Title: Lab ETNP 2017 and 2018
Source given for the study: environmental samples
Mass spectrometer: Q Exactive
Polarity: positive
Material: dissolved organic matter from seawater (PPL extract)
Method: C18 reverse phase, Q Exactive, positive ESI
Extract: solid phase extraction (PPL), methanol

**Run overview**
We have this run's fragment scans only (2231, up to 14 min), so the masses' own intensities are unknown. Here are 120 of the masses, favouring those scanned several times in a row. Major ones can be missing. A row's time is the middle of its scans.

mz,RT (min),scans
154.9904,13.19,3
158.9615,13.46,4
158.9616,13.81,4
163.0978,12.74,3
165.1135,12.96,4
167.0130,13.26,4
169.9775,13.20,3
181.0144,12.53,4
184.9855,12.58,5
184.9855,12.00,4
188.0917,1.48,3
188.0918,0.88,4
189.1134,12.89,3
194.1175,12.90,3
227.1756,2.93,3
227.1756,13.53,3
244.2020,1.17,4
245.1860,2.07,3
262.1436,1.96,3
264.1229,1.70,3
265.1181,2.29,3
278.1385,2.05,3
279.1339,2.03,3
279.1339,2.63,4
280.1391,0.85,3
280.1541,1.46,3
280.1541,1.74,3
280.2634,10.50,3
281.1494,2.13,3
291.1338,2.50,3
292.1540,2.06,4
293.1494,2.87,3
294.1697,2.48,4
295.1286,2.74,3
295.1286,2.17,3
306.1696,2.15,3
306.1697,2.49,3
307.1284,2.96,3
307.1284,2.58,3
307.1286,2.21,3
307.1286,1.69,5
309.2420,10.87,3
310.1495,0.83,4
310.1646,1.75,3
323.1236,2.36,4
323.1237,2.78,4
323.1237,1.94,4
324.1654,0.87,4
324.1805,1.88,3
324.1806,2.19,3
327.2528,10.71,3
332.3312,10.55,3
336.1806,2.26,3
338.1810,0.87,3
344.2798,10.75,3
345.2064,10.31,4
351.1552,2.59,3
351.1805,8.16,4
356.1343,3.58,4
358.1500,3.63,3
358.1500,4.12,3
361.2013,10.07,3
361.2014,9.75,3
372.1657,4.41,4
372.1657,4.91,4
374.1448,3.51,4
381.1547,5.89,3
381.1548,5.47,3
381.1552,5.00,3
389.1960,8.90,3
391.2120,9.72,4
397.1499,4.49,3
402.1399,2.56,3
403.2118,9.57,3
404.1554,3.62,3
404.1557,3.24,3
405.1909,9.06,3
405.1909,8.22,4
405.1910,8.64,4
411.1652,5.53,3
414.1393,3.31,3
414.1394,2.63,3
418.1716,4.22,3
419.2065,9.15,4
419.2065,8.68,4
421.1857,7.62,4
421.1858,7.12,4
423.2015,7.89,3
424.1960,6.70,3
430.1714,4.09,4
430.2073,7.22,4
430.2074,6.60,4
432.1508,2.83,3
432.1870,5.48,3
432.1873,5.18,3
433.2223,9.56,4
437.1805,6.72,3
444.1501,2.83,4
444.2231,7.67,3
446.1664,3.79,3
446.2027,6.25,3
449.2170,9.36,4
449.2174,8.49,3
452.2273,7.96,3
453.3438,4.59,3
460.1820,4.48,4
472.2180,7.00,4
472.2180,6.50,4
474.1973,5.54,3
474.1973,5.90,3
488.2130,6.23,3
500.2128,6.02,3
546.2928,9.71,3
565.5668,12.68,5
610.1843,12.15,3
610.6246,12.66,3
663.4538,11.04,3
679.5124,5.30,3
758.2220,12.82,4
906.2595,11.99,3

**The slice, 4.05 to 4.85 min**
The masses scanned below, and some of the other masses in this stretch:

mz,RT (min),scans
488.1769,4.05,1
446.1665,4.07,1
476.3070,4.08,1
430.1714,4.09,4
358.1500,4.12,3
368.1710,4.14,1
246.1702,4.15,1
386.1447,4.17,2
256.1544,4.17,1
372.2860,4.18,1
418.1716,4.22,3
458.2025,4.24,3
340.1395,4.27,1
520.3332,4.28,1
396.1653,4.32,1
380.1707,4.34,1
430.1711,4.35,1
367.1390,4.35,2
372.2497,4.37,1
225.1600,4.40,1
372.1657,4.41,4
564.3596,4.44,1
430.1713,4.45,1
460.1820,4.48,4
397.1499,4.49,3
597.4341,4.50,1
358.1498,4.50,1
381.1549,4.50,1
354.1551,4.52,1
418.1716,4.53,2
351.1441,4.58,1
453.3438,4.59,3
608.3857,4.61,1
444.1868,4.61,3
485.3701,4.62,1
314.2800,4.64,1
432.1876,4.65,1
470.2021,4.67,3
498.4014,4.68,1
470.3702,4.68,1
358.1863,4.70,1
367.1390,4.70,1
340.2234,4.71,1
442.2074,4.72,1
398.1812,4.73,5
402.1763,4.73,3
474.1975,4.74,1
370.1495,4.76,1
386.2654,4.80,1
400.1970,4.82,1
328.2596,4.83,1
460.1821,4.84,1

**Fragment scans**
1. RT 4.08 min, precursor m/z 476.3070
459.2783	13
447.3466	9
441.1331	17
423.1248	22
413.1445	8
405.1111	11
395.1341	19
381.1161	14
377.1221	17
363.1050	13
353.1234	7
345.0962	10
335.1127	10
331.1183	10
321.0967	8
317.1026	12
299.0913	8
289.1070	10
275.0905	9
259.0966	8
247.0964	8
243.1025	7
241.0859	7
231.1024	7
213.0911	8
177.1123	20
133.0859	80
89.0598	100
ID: [M+NH4]+ of C20H42O11; probably decaethylene glycol, OCCOCCOCCOCCOCCOCCOCCOCCOCCOCCO or a near isomer. Class: Organooxygen compounds.
Candidates for C20H42O11 [M+NH4]+, with the chance of each:
- decaethylene glycol, OCCOCCOCCOCCOCCOCCOCCOCCOCCOCCO, p=30%
- none of these, p=70%
Peak assignments:
- 89.0598: C4H9O2+
- 133.0859: C6H13O3+
- 177.1123: C8H17O4+
- 213.0911: C14H13O2+
- 231.1024: C14H15O3+
- 243.1025: C15H15O3+
- 247.0964: C14H15O4+
- 459.2783: C20H43O11+ (loss of NH3)

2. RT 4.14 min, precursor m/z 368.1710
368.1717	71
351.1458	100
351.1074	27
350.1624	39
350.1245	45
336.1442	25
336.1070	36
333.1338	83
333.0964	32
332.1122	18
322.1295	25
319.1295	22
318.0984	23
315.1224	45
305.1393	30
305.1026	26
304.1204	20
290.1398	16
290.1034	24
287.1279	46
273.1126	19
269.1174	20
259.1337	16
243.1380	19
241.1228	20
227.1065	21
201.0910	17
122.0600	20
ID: Composition C18H26NO7+; not identified further.
Peak assignments:
- 201.0910: C13H13O2+ (loss of C5H13NO5)
- 227.1065: C15H15O2+
- 241.1228: C16H17O2+
- 243.1380: C16H19O2+ (loss of C2H7NO5)
- 259.1337: C16H19O3+ (loss of C2H7NO4)
- 269.1174: C17H17O3+
- 273.1126: C16H17O4+
- 287.1279: C17H19O4+
- 290.1034: C15H16NO5+
- 290.1398: C16H20NO4+ (loss of C2H6O3)
- 305.1026: C16H17O6+
- 305.1393: C17H21O5+ (loss of CH5NO2)
- 315.1224: C18H19O5+ (loss of 2 H2O + NH3)
- 322.1295: C16H20NO6+ (loss of C2H6O)
- 333.1338: C18H21O6+ (loss of H2O + NH3)
- 336.1442: C17H22NO6+ (loss of CH4O)
- 368.1717: precursor

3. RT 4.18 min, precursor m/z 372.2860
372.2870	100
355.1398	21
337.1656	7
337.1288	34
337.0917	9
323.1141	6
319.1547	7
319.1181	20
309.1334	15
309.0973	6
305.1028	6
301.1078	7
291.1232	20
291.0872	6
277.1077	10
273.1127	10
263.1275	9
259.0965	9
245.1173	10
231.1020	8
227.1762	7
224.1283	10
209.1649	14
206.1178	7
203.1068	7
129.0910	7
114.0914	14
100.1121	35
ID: Best ion formula, uncertain: C19H38N3O4+.

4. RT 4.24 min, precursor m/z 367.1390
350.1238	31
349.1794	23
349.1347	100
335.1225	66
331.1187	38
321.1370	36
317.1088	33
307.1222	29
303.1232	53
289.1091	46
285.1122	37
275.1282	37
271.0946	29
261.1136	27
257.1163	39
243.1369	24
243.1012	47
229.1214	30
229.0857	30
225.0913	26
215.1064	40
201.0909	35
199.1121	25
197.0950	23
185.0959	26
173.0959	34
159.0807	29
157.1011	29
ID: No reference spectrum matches. No confident formula. Neutral losses: 2 H2O to 331.1187, CH2O2 + H2O to 303.1232. Fragments with one fitting formula: 157.1011 C12H13+.

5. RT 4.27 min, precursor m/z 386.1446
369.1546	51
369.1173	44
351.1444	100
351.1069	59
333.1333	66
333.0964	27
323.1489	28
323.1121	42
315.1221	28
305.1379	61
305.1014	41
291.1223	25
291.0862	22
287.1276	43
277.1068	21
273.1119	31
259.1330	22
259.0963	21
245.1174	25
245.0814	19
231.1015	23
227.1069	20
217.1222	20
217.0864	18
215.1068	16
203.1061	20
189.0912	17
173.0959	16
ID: Ion C17H24NO9+, likely [M+NH4]+ of C17H20O9; structure open.
Peak assignments:
- 173.0959: C12H13O+
- 189.0912: C12H13O2+ (loss of C5H11NO7)
- 203.1061: C13H15O2+ (loss of C4H9NO7)
- 215.1068: C14H15O2+ (loss of C3H9NO7)
- 217.0864: C13H13O3+ (loss of C4H11NO6)
- 217.1222: C14H17O2+ (loss of C3H7NO7)
- 227.1069: C15H15O2+
- 231.1015: C14H15O3+ (loss of C3H9NO6)
- 245.0814: C14H13O4+
- 245.1174: C15H17O3+ (loss of C2H7NO6)
- 259.0963: C15H15O4+
- 259.1330: C16H19O3+ (loss of CH5NO6)
- 273.1119: C16H17O4+
- 277.1068: C15H17O5+ (loss of C2H7NO4)
- 291.0862: C15H15O6+
- 291.1223: C16H19O5+ (loss of CH5NO4)
- 305.1014: C16H17O6+
- 323.1121: C16H19O7+ (loss of CH5NO2)
- 333.0964: C17H17O7+ (loss of 2 H2O + NH3)
- 351.1069: C17H19O8+ (loss of H2O + NH3)
- 369.1173: C17H21O9+ (loss of NH3)

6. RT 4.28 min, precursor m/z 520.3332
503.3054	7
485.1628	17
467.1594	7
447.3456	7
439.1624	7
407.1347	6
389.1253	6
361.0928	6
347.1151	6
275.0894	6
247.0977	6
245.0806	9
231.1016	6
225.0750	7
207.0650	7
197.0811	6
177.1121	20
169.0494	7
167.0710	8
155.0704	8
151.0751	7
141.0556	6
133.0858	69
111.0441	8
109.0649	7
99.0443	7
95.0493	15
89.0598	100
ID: Likely undecaethylene glycol, OCCOCCOCCOCCOCCOCCOCCOCCOCCOCCOCCO (C22H46O12, [M+NH4]+).
Candidates for C22H46O12 [M+NH4]+, with the chance of each:
- undecaethylene glycol, OCCOCCOCCOCCOCCOCCOCCOCCOCCOCCOCCO, p=75%
- CCOC(O)COCCOCCOCCOCCOCCOCCOCCOCCOCCO, p=3%
- none of these, p=22%
Peak assignments:
- 89.0598: C4H9O2+ (*CCOCCO)
- 95.0493: C6H7O+
- 99.0443: C5H7O2+
- 109.0649: C7H9O+
- 111.0441: C6H7O2+
- 133.0858: C6H13O3+ (*CCOCCOCCO)
- 141.0556: C7H9O3+
- 151.0751: C9H11O2+
- 155.0704: C8H11O3+
- 167.0710: C9H11O3+
- 169.0494: C8H9O4+
- 177.1121: C8H17O4+ (*CCOCCOCCOCCO)
- 197.0811: C10H13O4+
- 207.0650: C11H11O4+
- 225.0750: C11H13O5+
- 231.1016: C14H15O3+
- 245.0806: C14H13O4+
- 247.0977: C14H15O4+
- 503.3054: C22H47O12+ (loss of NH3)

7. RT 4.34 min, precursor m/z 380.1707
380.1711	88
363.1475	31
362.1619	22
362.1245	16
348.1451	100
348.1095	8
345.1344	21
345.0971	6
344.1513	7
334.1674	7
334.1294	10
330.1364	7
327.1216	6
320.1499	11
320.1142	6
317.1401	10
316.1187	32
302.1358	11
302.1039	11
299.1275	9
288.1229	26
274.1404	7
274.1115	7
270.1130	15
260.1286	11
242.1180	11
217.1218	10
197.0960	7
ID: Composition C19H26NO7+; not identified further.
Peak assignments:
- 197.0960: C14H13O+ (loss of C5H13NO6)
- 217.1218: C14H17O2+ (loss of C5H9NO5)
- 242.1180: C15H16NO2+ (loss of C4H10O5)
- 260.1286: C15H18NO3+ (loss of C4H8O4)
- 270.1130: C16H16NO3+
- 288.1229: C16H18NO4+ (loss of C3H8O3)
- 299.1275: C18H19O4+
- 302.1039: C16H16NO5+
- 302.1358: C14H22O7+•
- 316.1187: C17H18NO5+
- 320.1142: C16H18NO6+ (loss of C3H8O)
- 320.1499: C17H22NO5+ (loss of C2H4O2)
- 327.1216: C19H19O5+ (loss of 2 H2O + NH3)
- 334.1294: C17H20NO6+ (loss of C2H6O)
- 345.1344: C19H21O6+ (loss of H2O + NH3)
- 348.1451: C18H22NO6+ (loss of CH4O)
- 380.1711: precursor

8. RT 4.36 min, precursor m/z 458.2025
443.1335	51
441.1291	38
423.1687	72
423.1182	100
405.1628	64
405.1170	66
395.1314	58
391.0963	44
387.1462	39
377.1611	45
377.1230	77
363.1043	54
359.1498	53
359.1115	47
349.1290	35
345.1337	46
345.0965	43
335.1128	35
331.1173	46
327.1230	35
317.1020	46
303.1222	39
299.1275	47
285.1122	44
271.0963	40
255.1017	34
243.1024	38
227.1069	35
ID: Composition C21H32NO10+; not identified further.

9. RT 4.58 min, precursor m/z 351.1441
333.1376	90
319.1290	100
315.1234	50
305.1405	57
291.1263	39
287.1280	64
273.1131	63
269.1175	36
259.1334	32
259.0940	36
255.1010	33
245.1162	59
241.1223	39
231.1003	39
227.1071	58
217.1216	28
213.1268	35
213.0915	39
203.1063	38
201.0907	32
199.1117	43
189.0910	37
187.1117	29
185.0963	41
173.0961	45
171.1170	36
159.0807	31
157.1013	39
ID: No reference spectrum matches. No confident formula. Neutral losses: 2 H2O to 315.1234, CH2O2 + H2O to 287.1280, C6H10O5 to 189.0910. Fragments with one fitting formula: 171.1170 C13H15+, 157.1013 C12H13+.

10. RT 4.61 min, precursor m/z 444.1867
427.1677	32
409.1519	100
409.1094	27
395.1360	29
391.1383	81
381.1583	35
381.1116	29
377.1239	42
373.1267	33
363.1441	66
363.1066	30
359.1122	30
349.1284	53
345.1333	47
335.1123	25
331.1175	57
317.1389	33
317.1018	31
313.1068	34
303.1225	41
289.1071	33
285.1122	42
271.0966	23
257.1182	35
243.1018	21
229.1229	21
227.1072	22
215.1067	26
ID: Composition C20H30NO10+; not identified further.
Peak assignments:
- 215.1067: C14H15O2+
- 227.1072: C15H15O2+
- 229.1229: C15H17O2+
- 243.1018: C15H15O3+
- 285.1122: C17H17O4+
- 303.1225: C17H19O5+
- 313.1068: C18H17O5+
- 317.1018: C17H17O6+
- 317.1389: C18H21O5+
- 331.1175: C18H19O6+
- 335.1123: C17H19O7+
- 345.1333: C19H21O6+
- 349.1284: C18H21O7+
- 359.1122: C19H19O7+
- 363.1066: C18H19O8+
- 363.1441: C19H23O7+
- 373.1267: C20H21O7+
- 377.1239: C19H21O8+
- 391.1383: C20H23O8+ (loss of 2 H2O + NH3)

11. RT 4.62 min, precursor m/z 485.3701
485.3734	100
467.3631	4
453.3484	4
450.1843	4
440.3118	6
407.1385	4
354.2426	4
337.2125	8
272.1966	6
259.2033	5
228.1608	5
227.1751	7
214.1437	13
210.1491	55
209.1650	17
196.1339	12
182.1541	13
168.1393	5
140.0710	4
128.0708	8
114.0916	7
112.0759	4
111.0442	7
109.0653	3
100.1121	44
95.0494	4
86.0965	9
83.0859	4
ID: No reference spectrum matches. Tentative formulas, best first: C25H49N4O5+ 0.71. The first would be C25H48N4O5 as [M+H]+. Under C25H49N4O5+: assigned product ions: 440.3118 C23H42N3O5+, 272.1966 C13H26N3O3+, 227.1751 C12H23N2O2+, 214.1437 C11H20NO3+, 210.1491 C12H20NO2+, 209.1650 C12H21N2O+, 196.1339 C11H18NO2+, 182.1541 C11H20NO+, 168.1393 C10H18NO+, 140.0710 C7H10NO2+, 128.0708 C6H10NO2+, 114.0916 C6H12NO+, 112.0759 C6H10NO+, 111.0442 C6H7O2+, 109.0653 C7H9O+, 100.1121 C6H14N+, 95.0494 C6H7O+, 86.0965 C5H12N+, 83.0859 C6H11+. Neutral losses: C2H7N to 440.3118.

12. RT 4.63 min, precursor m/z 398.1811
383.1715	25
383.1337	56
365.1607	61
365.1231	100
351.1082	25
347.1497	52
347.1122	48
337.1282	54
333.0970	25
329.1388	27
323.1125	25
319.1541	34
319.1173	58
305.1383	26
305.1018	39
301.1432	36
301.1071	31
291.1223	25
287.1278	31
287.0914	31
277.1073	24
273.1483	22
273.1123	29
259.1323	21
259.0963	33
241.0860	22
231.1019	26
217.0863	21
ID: Ion C19H28NO8+, likely [M+NH4]+ of C19H24O8; structure open.
Peak assignments:
- 217.0863: C13H13O3+ (loss of C6H15NO5)
- 231.1019: C14H15O3+ (loss of C5H13NO5)
- 259.1323: C16H19O3+ (loss of C3H9NO5)
- 273.1123: C16H17O4+
- 273.1483: C17H21O3+ (loss of C2H7NO5)
- 277.1073: C15H17O5+ (loss of C4H11NO3)
- 287.0914: C16H15O5+
- 287.1278: C17H19O4+
- 291.1223: C16H19O5+ (loss of C3H9NO3)
- 301.1071: C17H17O5+
- 301.1432: C18H21O4+
- 305.1018: C16H17O6+
- 305.1383: C17H21O5+ (loss of C2H7NO3)
- 319.1173: C17H19O6+
- 319.1541: C18H23O5+ (loss of CH5NO3)
- 323.1125: C16H19O7+ (loss of C3H9NO)
- 337.1282: C17H21O7+ (loss of C2H7NO)

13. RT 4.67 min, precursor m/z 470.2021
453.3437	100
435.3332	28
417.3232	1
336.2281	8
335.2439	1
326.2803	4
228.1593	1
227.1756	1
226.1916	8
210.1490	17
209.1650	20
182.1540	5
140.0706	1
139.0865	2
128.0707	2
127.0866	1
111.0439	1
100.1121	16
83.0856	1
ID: Composition C22H32NO10+; not identified further. This scan alone may not settle the call. Some main peaks are unassigned, so the spectrum may be mixed.

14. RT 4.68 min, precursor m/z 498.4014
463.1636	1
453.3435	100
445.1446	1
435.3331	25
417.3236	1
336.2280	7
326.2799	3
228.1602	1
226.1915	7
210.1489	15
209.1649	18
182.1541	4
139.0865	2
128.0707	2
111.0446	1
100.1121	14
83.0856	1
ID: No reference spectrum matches. No confident formula. Neutral losses: C2H7N to 453.3435. Fragments with one fitting formula: 100.1121 C6H14N+.

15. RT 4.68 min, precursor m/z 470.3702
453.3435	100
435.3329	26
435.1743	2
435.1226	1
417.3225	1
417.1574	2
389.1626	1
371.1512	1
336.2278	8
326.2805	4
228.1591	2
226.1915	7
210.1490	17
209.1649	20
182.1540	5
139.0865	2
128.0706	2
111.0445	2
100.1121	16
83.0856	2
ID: [M+NH4]+ of C24H44N4O4; best candidate, uncertain: O=C1CCCCC(=O)NCCCCCCNC(=O)CCCCC(=O)NCCCCCCN1. Class: Lactams.
Candidates for C24H44N4O4 [M+NH4]+, with the chance of each:
- O=C1CCCCC(=O)NCCCCCCNC(=O)CCCCC(=O)NCCCCCCN1, p=68%
- none of these, p=32%
Peak assignments:
- 100.1121: C6H14N+
- 182.1540: C11H20NO+
- 209.1649: C12H21N2O+
- 210.1490: C12H20NO2+
- 226.1915: C12H24N3O+
- 435.3329: C24H43N4O3+ (loss of H2O + NH3)
- 453.3435: C24H45N4O4+ (loss of NH3)

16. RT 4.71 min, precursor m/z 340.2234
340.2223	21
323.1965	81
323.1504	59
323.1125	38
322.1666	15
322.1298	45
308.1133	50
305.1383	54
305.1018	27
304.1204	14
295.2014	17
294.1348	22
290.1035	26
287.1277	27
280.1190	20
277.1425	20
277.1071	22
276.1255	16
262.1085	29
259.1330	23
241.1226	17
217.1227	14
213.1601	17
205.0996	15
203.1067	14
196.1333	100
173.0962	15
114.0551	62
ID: Best ion formula, uncertain: C17H30N3O4+. This scan alone may not settle the call. Some main peaks are unassigned, so the spectrum may be mixed.

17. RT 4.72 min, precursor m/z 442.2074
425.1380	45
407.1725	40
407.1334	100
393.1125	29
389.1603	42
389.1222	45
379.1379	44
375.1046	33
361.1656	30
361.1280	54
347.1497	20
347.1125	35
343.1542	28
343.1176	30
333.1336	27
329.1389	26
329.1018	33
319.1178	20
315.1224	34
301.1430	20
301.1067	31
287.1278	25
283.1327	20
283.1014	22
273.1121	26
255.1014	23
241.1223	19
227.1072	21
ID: Ion C21H32NO9+, likely [M+NH4]+ of C21H28O9; structure open.
Peak assignments:
- 227.1072: C15H15O2+
- 241.1223: C16H17O2+
- 283.1014: C10H19O9+ (loss of C11H13N)
- 283.1327: C18H19O3+
- 301.1430: C18H21O4+
- 315.1224: C18H19O5+
- 329.1018: C18H17O6+
- 329.1389: C19H21O5+
- 333.1336: C18H21O6+
- 343.1176: C19H19O6+
- 343.1542: C20H23O5+
- 347.1125: C18H19O7+
- 347.1497: C19H23O6+
- 361.1280: C19H21O7+
- 361.1656: C20H25O6+
- 379.1379: C19H23O8+
- 389.1603: C21H25O7+ (loss of 2 H2O + NH3)

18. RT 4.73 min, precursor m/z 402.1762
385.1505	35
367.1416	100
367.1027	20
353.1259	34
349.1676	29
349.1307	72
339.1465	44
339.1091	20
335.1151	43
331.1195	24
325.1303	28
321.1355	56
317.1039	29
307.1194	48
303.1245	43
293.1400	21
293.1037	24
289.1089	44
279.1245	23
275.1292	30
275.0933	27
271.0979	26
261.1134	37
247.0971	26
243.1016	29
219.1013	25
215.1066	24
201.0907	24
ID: Composition C18H28NO9+; not identified further. This scan alone may not settle the call.

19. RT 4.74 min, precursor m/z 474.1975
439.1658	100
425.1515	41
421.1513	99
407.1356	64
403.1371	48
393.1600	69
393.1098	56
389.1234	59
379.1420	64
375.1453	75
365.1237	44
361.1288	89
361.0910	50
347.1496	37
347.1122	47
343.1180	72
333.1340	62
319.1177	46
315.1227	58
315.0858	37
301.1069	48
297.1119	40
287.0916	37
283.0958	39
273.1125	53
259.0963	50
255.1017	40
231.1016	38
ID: Ion C21H32NO11+, likely [M+NH4]+ of C21H28O11; structure open.
Peak assignments:
- 231.1016: C14H15O3+
- 255.1017: C16H15O3+
- 259.0963: C15H15O4+
- 297.1119: C18H17O4+
- 315.1227: C18H19O5+
- 333.1340: C18H21O6+
- 343.1180: C19H19O6+
- 347.1122: C18H19O7+
- 347.1496: C19H23O6+
- 361.0910: C18H17O8+
- 361.1288: C19H21O7+
- 365.1237: C18H21O8+
- 375.1453: C20H23O7+
- 389.1234: C20H21O8+
- 403.1371: C21H23O8+
- 407.1356: C20H23O9+
- 421.1513: C21H25O9+ (loss of 2 H2O + NH3)

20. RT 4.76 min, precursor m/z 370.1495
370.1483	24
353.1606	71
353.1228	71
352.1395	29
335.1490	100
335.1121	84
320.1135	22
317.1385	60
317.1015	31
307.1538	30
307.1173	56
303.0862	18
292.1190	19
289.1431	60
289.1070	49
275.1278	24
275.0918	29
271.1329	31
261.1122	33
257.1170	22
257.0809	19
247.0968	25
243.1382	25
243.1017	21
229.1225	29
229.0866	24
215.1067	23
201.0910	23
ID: Composition C17H24NO8+; not identified further.
Peak assignments:
- 201.0910: C13H13O2+ (loss of C4H11NO6)
- 215.1067: C14H15O2+ (loss of C3H9NO6)
- 229.0866: C14H13O3+
- 229.1225: C15H17O2+ (loss of C2H7NO6)
- 243.1017: C15H15O3+
- 243.1382: C16H19O2+ (loss of CH5NO6)
- 247.0968: C14H15O4+ (loss of C3H9NO4)
- 257.0809: C15H13O4+
- 257.1170: C16H17O3+
- 261.1122: C15H17O4+ (loss of C2H7NO4)
- 275.0918: C15H15O5+
- 275.1278: C16H19O4+ (loss of CH5NO4)
- 289.1070: C16H17O5+
- 292.1190: C15H18NO5+ (loss of C2H6O3)
- 303.0862: C16H15O6+
- 307.1173: C16H19O6+ (loss of CH5NO2)
- 317.1015: C17H17O6+ (loss of 2 H2O + NH3)
- 320.1135: C16H18NO6+
- 335.1121: C17H19O7+ (loss of H2O + NH3)
- 352.1395: C17H22NO7+ (loss of H2O)
- 353.1228: C17H21O8+ (loss of NH3)
- 370.1483: precursor

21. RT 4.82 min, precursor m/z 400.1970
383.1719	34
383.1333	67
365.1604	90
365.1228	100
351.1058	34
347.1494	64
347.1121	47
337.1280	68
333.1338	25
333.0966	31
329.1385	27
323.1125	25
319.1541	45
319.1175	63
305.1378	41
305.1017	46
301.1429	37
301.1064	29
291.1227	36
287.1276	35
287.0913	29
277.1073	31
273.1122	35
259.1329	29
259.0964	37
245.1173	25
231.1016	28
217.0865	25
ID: Ion C19H30NO8+, likely [M+NH4]+ of C19H26O8; structure open.
Peak assignments:
- 217.0865: C13H13O3+
- 259.1329: C16H19O3+
- 273.1122: C16H17O4+
- 287.0913: C16H15O5+
- 287.1276: C17H19O4+
- 291.1227: C16H19O5+
- 301.1064: C17H17O5+
- 301.1429: C18H21O4+
- 305.1017: C16H17O6+
- 305.1378: C17H21O5+
- 319.1175: C17H19O6+
- 319.1541: C18H23O5+
- 323.1125: C16H19O7+
- 329.1385: C19H21O5+
- 333.1338: C18H21O6+
- 337.1280: C17H21O7+
- 347.1494: C19H23O6+ (loss of 2 H2O + NH3)
- 365.1604: C19H25O7+ (loss of H2O + NH3)
- 383.1719: C19H27O8+ (loss of NH3)

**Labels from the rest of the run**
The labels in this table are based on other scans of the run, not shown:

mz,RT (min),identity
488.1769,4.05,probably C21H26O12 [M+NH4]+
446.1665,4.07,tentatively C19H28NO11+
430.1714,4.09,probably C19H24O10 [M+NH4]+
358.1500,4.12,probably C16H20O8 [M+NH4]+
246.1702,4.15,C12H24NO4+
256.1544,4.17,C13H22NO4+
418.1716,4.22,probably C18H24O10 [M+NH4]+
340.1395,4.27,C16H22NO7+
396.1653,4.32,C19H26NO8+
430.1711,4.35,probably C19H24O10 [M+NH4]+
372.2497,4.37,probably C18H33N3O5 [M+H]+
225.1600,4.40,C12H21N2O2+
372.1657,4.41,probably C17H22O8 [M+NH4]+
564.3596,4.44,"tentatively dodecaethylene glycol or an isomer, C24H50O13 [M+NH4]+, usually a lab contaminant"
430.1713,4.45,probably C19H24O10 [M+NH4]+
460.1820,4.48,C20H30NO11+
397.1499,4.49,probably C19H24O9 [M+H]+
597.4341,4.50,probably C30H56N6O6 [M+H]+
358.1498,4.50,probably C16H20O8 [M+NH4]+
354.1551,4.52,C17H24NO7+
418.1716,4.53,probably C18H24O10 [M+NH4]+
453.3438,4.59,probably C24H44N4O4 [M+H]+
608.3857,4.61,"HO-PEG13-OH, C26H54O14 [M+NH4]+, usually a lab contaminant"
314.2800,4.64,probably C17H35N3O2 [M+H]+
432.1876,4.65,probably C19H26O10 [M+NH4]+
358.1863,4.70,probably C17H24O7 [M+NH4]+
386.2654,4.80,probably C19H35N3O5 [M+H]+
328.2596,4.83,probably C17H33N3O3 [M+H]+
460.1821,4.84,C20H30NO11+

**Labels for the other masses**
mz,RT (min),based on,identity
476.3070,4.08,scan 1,"likely decaethylene glycol or an isomer, C20H42O11 [M+NH4]+, usually a lab contaminant"
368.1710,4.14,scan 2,C18H26NO7+
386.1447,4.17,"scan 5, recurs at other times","probably C17H20O9 [M+NH4]+ (perhaps background, or a peak's tail)"
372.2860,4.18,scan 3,tentatively C19H38N3O4+
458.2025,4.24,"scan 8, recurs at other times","probably C21H32NO10+ (perhaps background, or a peak's tail)"
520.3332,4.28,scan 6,"likely undecaethylene glycol, C22H46O12 [M+NH4]+, usually a lab contaminant"
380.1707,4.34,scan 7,C19H26NO7+
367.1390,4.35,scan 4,not assigned
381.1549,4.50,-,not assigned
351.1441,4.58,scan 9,not assigned
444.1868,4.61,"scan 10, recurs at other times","C20H30NO10+ (perhaps background, or a peak's tail)"
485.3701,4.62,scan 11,not assigned
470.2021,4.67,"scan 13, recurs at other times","probably C22H32NO10+ (the spectrum may be mixed) (perhaps background, or a peak's tail)"
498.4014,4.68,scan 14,not assigned
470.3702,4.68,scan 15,"tentatively O=C1CCCCC(=O)NCCCCCCNC(=O)CCCCC(=O)NCCCCCCN1, C24H44N4O4 [M+NH4]+, usually a lab contaminant"
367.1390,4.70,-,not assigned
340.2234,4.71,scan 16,tentatively C17H30N3O4+ (the spectrum may be mixed)
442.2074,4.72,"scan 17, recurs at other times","probably C21H28O9 [M+NH4]+ (perhaps background, or a peak's tail)"
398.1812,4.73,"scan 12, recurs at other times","probably C19H24O8 [M+NH4]+ (perhaps background, or a peak's tail)"
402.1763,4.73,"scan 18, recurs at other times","probably C18H28NO9+ (perhaps background, or a peak's tail)"
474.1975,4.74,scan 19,probably C21H28O11 [M+NH4]+
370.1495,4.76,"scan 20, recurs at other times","C17H24NO8+ (perhaps background, or a peak's tail)"
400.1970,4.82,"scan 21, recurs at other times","probably C19H26O8 [M+NH4]+ (perhaps background, or a peak's tail)"